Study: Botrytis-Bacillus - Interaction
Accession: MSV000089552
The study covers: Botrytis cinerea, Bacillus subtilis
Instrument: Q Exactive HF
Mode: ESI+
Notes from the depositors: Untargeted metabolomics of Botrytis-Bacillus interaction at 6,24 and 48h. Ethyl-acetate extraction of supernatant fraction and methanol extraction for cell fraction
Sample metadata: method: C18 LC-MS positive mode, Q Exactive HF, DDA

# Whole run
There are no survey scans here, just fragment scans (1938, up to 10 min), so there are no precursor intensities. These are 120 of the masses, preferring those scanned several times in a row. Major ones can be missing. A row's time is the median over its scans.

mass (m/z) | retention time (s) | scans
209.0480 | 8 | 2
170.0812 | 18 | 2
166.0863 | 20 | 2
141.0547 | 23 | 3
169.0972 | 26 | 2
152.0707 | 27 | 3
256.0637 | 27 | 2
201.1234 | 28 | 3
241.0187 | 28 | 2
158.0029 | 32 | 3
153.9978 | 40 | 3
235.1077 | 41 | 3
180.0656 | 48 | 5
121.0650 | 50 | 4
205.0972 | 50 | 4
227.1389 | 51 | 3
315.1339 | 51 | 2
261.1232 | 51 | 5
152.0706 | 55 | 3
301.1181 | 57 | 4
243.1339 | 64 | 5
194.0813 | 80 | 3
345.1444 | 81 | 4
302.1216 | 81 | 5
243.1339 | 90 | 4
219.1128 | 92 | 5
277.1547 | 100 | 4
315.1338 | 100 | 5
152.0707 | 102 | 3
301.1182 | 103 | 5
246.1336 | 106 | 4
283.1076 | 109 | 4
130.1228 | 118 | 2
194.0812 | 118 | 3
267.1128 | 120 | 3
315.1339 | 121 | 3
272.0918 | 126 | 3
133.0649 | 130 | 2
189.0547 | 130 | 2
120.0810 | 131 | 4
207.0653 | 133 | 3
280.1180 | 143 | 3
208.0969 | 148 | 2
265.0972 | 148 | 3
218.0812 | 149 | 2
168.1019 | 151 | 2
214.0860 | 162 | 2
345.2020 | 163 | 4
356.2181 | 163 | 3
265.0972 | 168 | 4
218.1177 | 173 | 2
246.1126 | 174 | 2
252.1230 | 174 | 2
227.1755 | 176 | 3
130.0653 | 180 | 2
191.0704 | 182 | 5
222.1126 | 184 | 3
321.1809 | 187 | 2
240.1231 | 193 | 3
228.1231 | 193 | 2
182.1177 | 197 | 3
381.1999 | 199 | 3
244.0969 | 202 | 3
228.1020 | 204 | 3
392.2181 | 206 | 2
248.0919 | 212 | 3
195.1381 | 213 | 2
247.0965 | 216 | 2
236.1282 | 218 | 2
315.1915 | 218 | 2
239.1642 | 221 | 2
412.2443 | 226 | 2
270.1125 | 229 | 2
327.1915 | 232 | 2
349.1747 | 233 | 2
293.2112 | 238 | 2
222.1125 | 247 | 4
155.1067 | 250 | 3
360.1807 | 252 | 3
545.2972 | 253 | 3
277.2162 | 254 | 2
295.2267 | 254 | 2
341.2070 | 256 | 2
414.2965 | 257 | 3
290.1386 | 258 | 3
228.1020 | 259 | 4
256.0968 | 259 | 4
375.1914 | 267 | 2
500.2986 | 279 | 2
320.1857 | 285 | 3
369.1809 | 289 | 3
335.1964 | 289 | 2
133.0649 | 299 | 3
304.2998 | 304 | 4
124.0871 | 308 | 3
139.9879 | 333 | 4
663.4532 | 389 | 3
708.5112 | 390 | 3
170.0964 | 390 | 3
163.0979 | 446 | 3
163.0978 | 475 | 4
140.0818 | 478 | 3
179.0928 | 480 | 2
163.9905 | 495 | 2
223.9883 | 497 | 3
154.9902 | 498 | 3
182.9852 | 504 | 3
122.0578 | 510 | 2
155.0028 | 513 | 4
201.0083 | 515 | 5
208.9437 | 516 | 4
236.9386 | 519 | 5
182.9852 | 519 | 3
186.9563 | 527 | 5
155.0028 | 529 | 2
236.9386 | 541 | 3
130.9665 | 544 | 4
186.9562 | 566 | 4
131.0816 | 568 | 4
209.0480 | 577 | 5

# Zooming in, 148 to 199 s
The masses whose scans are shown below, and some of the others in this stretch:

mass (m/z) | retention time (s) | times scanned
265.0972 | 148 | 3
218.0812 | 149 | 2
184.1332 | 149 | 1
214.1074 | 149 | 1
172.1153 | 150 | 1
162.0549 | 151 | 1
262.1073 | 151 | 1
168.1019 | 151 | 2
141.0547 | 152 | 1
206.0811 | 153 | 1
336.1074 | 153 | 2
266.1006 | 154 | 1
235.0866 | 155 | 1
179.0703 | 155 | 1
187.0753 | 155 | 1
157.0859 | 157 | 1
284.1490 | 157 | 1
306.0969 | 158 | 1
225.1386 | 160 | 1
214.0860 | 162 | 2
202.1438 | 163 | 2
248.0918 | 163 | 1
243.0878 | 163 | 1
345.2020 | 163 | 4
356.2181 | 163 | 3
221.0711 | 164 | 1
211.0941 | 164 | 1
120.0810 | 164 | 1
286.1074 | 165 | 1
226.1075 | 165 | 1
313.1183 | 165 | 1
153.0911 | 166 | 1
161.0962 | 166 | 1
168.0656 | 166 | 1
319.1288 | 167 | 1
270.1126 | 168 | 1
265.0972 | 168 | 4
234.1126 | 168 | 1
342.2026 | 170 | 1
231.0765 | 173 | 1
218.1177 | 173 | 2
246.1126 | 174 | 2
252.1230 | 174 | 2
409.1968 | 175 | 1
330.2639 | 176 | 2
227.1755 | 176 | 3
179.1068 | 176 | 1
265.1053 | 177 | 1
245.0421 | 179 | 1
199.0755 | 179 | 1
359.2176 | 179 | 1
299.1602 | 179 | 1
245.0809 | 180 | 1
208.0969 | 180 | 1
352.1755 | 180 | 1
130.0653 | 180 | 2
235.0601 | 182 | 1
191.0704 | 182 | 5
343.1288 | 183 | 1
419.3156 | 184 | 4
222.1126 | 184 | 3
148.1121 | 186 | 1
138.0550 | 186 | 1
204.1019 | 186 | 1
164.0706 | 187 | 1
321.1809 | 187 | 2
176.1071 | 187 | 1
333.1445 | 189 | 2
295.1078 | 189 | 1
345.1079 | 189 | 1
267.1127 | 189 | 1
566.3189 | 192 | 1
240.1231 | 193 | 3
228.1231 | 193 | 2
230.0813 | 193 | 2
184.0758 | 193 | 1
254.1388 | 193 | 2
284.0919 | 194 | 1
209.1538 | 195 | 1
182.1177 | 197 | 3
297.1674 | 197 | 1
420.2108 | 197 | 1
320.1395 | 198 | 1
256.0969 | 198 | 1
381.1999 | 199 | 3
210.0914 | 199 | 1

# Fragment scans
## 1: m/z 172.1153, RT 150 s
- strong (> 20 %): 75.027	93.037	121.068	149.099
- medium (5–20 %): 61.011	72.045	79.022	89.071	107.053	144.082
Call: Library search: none. No formula scored well. Low-mass fragments fit 89.071 C3H9N2O+.

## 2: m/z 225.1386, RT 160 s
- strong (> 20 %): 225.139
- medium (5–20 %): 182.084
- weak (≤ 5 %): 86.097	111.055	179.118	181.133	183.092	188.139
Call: Ion C15H17N2+, likely [M+H]+ of C15H16N2; structure open.
Structure candidates for C15H16N2 [M+H]+, most likely first: Marinoquinoline B, CC(C)Cc1nc2ccccc2c2cc[nH]c12: 0.12; CCC1c2ccccc2C2CC12c1cnc[nH]1: 0.03; other: 0.85

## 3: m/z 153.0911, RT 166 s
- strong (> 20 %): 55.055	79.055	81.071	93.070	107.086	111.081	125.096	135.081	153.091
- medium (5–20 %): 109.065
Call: Assigned product ions: 111.081 C7H11O+, 93.070 C7H9+, 79.055 C6H7+. Ion formula C9H13O2+; adduct and structure open.

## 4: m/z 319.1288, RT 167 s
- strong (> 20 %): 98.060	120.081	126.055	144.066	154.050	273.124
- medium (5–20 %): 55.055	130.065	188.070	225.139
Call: Fragment formulas: 154.050 C7H8NO3+, 144.066 C6H10NO3+, 126.055 C6H8NO2+, 120.081 C8H10N+. Ion C16H19N2O5+, likely [M+H]+ of C16H18N2O5; structure open. Class: Carboxylic acids and derivatives.

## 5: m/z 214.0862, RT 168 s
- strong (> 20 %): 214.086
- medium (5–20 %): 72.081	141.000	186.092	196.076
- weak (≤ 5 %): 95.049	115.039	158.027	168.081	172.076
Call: Peaks explained: 196.076 C13H10NO+, 186.092 C12H12NO+, 168.081 C12H10N+, 95.049 C6H7O+. Ion C13H12NO2+, likely [M+H]+ of C13H11NO2; structure open.

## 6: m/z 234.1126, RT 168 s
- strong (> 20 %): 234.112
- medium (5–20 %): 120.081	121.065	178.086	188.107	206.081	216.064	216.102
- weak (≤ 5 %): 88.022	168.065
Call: Ion formula C13H16NO3+; adduct and structure open.

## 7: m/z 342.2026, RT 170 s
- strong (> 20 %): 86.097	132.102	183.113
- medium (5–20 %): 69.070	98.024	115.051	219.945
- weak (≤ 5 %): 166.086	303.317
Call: Ion C16H28N3O5+, likely [M+H]+ of C16H27N3O5; structure open.
Structure candidates for C16H27N3O5 [M+H]+, most likely first: CC(C)CC(NC(=O)C(NC(=O)C1CCC(=O)N1)C(C)C)C(=O)O (in silico): 0.09; CCC(C)C(NC(=O)C(NC(=O)C1CCC(=O)N1)C(C)C)C(=O)O (in silico): 0.04; other: 0.87

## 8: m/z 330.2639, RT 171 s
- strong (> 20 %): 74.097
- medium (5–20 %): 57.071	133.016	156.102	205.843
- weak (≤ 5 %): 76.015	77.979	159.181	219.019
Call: Ion formula C18H36NO4+; adduct and structure open.

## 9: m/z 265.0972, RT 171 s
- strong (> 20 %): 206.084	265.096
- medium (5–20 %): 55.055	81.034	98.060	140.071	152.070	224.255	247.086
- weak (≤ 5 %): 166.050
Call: Peaks explained: 247.086 C16H11N2O+, 55.055 C4H7+. Ion C16H13N2O2+, likely [M+H]+ of C16H12N2O2; structure open.
Structure candidates for C16H12N2O2 [M+H]+, most likely first: Perlolyrine, OCc1ccc(-c2nccc3c2[nH]c2ccccc23)o1: 0.45; [2-(9H-pyrido[3,4-b]indol-1-yl)furan-3-yl]methanol, OCc1ccoc1-c1nccc2c1[nH]c1ccccc12: 0.25; OCc1ccc(-c2nccc3[nH]c4ccccc4c23)o1: 0.06; other: 0.24

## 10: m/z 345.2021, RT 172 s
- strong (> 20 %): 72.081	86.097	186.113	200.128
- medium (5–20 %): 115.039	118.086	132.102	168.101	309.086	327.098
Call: Fragment formulas: 86.097 C5H12N+, 72.081 C4H10N+. Ion C16H29N2O6+, likely [M+H]+ of C16H28N2O6; structure open. Class: Carboxylic acids and derivatives.

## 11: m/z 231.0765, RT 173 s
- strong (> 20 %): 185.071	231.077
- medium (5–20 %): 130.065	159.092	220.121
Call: Fragments: 185.071 C11H9N2O+, 159.092 C10H11N2+, 130.065 C9H8N+. Ion formula C12H11N2O3+; adduct and structure open.

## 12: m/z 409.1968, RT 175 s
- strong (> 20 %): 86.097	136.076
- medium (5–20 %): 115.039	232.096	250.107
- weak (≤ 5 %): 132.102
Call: Ion C20H29N2O7+, likely [M+H]+ of C20H28N2O7; structure open. Class: Carboxylic acids and derivatives.

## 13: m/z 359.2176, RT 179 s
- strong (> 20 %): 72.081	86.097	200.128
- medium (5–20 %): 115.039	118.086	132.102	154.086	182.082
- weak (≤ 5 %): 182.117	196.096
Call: Fragment formulas: 200.128 C10H18NO3+, 86.097 C5H12N+, 72.081 C4H10N+. Ion C17H31N2O6+, likely [M+H]+ of C17H30N2O6; structure open. Class: Carboxylic acids and derivatives.
Structure candidates for C17H30N2O6 [M+H]+, most likely first: CCC(C)C(NC(=O)C(NC(=O)CCCC(=O)O)C(C)CC)C(=O)O (in silico): 0.12; other: 0.88

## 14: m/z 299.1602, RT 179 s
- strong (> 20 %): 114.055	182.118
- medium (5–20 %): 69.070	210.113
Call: Ion formula probably C14H23N2O5+. Class: Carboxylic acids and derivatives.

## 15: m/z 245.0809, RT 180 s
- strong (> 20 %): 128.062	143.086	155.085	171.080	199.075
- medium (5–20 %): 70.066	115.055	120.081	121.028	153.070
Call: Assigned product ions: 199.075 C13H11O2+, 171.080 C12H11O+, 155.085 C12H11+, 143.086 C11H11+. Best formula C14H12O4 as [M+H]+; not identified further.

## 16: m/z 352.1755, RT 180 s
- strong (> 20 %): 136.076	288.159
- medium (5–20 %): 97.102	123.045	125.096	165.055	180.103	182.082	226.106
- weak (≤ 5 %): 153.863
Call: Peaks explained: 288.159 C17H22NO3+, 180.103 C10H14NO2+, 165.055 C9H9O3+, 136.076 C8H10NO+. Ion C18H26NO6+, likely [M+H]+ of C18H25NO6; structure open. Class: Carboxylic acids and derivatives.
Structure candidates for C18H25NO6 [M+H]+, most likely first: O=C(O)CCCCCCCC(=O)NC(Cc1ccc(O)cc1)C(=O)O (in silico): 0.22; other: 0.78

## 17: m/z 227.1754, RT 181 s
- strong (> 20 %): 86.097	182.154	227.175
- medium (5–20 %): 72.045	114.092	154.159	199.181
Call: Ion formula C12H23N2O2+; adduct and structure open. Class: Carboxylic acids and derivatives.

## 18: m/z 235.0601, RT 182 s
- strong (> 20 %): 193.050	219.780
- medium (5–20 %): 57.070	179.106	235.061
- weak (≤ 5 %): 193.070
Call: Ion C12H11O5+, likely [M+H]+ of C12H10O5; structure open.

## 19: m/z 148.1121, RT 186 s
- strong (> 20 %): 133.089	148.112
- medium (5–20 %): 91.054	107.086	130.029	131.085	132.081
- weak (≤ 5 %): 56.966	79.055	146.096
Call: Fragment formulas: 132.081 C9H10N+, 131.085 C10H11+, 107.086 C8H11+, 91.054 C7H7+, 79.055 C6H7+. Ion formula C10H14N+; adduct and structure open.

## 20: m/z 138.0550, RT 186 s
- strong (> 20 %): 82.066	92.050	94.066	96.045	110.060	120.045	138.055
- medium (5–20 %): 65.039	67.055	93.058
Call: Ion formula C7H8NO2+; adduct and structure open.

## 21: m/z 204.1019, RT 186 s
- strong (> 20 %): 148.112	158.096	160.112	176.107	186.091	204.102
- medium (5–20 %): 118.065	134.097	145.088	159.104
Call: Fragments: 158.096 C11H12N+, 148.112 C10H14N+. Ion formula C12H14NO2+; adduct and structure open.

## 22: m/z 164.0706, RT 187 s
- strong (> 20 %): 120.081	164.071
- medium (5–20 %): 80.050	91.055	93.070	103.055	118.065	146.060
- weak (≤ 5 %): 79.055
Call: Peaks explained: 146.060 C9H8NO+, 120.081 C8H10N+. Ion formula C9H10NO2+; adduct and structure open.

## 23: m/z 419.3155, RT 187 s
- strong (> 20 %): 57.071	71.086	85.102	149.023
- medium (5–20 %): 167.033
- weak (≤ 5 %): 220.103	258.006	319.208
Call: Ion C26H43O4+, likely [M+H]+ of C26H42O4; structure open. Class: Benzene and substituted derivatives.

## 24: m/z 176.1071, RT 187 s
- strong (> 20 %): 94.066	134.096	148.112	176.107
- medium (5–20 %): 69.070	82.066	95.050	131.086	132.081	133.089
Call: Ion formula C11H14NO+; adduct and structure open.

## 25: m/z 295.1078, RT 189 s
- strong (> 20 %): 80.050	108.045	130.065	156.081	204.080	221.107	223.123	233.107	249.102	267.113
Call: Ion C17H15N2O3+, likely [M+H]+ of C17H14N2O3; structure open.
Structure candidates for C17H14N2O3 [M+H]+, most likely first: O=Cc1ccc2n1C(Cc1c[nH]c3ccccc13)C(=O)OC2: 0.10; O=Cc1ccc2n1C(C(=O)O)Cc1c([nH]c3ccccc13)C2 (in silico): 0.04; other: 0.86

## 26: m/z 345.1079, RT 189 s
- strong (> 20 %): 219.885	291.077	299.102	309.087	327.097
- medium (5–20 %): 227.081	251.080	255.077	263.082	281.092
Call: Ion C17H17N2O6+, likely [M+H]+ of C17H16N2O6; structure open.
Structure candidates for C17H16N2O6 [M+H]+, most likely first: O=C(O)c1cc2c([nH]c3ccccc32)c(C(=O)CC(O)C(O)CO)n1 (in silico): 0.11; O=Cc1cc2c([nH]c3ccccc32)c(C(=O)C(O)C(O)C(O)CO)n1 (in silico): 0.03; other: 0.86

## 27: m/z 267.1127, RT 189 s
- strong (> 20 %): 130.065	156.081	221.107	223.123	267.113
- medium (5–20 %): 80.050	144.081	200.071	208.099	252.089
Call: Ion formula C16H15N2O2+; adduct and structure open.

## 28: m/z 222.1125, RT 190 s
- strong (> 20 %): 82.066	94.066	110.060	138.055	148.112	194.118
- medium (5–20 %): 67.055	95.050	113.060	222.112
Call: Fragments: 194.118 C11H16NO2+, 138.055 C7H8NO2+, 110.060 C6H8NO+, 82.066 C5H8N+. Ion C12H16NO3+, likely [M+H]+ of C12H15NO3; structure open.
Structure candidates for C12H15NO3 [M+H]+, most likely first: CCC(C)C1C(=O)OCc2ccc(C=O)n21: 0.31; Cc1ccc(C=O)n1C1C(=O)OC(C)C1C (in silico): 0.03; other: 0.66

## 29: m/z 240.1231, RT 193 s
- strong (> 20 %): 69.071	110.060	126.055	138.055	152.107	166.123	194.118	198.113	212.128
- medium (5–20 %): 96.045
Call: Ion C12H18NO4+, likely [M+H]+ of C12H17NO4; structure open. Class: Carboxylic acids and derivatives.

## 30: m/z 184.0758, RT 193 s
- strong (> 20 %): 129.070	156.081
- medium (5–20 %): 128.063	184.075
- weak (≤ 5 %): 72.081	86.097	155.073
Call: Peaks explained: 156.081 C11H10N+, 129.070 C10H9+. Ion formula C12H10NO+; adduct and structure open.

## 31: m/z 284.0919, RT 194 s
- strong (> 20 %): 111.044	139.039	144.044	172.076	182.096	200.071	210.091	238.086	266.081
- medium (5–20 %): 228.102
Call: Ion C16H14NO4+, likely [M+H]+ of C16H13NO4; structure open. Class: Indoles and derivatives.

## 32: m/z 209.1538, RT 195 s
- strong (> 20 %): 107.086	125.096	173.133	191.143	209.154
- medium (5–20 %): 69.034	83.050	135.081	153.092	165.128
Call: Fragment formulas: 191.143 C13H19O+, 173.133 C13H17+, 125.096 C8H13O+, 107.086 C8H11+. Ion formula C13H21O2+; adduct and structure open.
Structure candidates for C13H20O2 [M+H]+, most likely first: CC(=O)C=CC12OC1(C)CCCC2(C)C: 0.19; Theaspirone, CC1=CC(=O)CC(C)(C)C12CCC(C)O2: 0.03; other: 0.78

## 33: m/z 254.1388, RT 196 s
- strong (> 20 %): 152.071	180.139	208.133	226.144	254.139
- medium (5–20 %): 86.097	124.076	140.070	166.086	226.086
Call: Ion formula C13H20NO4+; adduct and structure open. Class: Carboxylic acids and derivatives.

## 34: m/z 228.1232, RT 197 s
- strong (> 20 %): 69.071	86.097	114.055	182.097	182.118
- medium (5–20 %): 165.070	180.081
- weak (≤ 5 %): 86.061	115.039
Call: Fragment formulas: 182.118 C10H16NO2+, 114.055 C5H8NO2+, 69.071 C5H9+. Ion formula probably C11H18NO4+. Class: Carboxylic acids and derivatives.

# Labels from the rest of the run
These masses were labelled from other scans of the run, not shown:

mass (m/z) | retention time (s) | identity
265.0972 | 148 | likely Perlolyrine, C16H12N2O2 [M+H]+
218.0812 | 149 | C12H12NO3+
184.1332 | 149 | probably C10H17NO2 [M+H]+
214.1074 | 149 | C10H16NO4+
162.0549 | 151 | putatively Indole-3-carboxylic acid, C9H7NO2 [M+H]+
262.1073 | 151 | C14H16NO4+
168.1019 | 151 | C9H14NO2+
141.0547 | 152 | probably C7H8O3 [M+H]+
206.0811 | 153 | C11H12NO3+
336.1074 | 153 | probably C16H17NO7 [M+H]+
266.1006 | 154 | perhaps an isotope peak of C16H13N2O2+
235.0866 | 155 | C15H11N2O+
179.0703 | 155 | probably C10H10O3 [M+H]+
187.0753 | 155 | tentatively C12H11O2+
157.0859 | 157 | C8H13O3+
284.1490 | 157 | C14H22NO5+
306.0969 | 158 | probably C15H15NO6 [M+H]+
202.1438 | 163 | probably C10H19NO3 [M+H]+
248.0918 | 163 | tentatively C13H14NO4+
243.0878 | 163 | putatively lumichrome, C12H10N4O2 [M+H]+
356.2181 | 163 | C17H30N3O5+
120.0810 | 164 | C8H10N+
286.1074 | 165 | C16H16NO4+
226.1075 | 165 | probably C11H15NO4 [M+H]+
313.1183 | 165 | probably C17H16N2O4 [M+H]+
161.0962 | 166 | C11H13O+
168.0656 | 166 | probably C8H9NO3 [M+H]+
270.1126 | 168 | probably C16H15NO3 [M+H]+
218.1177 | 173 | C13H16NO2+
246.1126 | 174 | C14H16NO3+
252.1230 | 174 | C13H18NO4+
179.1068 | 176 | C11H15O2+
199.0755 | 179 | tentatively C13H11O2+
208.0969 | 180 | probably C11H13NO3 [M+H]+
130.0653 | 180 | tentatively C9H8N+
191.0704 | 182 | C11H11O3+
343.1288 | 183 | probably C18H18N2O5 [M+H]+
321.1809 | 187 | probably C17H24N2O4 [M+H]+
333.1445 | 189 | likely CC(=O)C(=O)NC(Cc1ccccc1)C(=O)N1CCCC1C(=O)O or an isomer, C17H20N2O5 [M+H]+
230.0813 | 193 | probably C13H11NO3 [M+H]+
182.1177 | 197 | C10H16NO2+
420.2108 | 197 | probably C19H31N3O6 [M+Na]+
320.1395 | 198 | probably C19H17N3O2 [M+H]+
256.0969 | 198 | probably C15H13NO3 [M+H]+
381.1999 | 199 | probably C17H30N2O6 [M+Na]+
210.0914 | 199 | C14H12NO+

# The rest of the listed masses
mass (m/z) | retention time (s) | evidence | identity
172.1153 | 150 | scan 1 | no label
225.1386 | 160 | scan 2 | probably C15H16N2 [M+H]+
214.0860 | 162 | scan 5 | probably C13H11NO2 [M+H]+
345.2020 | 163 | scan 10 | probably C16H28N2O6 [M+H]+
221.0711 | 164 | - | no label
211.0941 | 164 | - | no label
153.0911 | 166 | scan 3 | C9H13O2+
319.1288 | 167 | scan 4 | probably C16H18N2O5 [M+H]+
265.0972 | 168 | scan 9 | probably C16H12N2O2 [M+H]+
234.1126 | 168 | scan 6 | C13H16NO3+
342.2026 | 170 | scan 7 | probably C16H27N3O5 [M+H]+
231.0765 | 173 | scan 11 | C12H11N2O3+
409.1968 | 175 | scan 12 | probably C20H28N2O7 [M+H]+
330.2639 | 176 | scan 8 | C18H36NO4+
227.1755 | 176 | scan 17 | C12H23N2O2+
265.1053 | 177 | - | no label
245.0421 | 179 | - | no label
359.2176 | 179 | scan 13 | probably C17H30N2O6 [M+H]+
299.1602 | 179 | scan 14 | tentatively C14H23N2O5+
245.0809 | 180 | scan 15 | probably C14H12O4 [M+H]+
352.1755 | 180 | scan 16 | probably C18H25NO6 [M+H]+
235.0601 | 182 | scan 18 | probably C12H10O5 [M+H]+
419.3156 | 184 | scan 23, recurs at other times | probably C26H42O4 [M+H]+ (perhaps background, or a peak's tail)
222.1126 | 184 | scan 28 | probably C12H15NO3 [M+H]+
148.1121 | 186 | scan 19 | C10H14N+
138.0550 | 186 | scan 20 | C7H8NO2+
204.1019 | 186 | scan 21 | C12H14NO2+
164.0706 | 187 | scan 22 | C9H10NO2+
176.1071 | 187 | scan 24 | C11H14NO+
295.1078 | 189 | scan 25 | probably C17H14N2O3 [M+H]+
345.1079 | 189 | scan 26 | probably C17H16N2O6 [M+H]+
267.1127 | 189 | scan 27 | C16H15N2O2+
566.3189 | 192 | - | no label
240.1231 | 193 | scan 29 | probably C12H17NO4 [M+H]+
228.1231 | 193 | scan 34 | tentatively C11H18NO4+
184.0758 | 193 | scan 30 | C12H10NO+
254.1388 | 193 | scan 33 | C13H20NO4+
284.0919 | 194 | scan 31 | probably C16H13NO4 [M+H]+
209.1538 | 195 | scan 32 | C13H21O2+
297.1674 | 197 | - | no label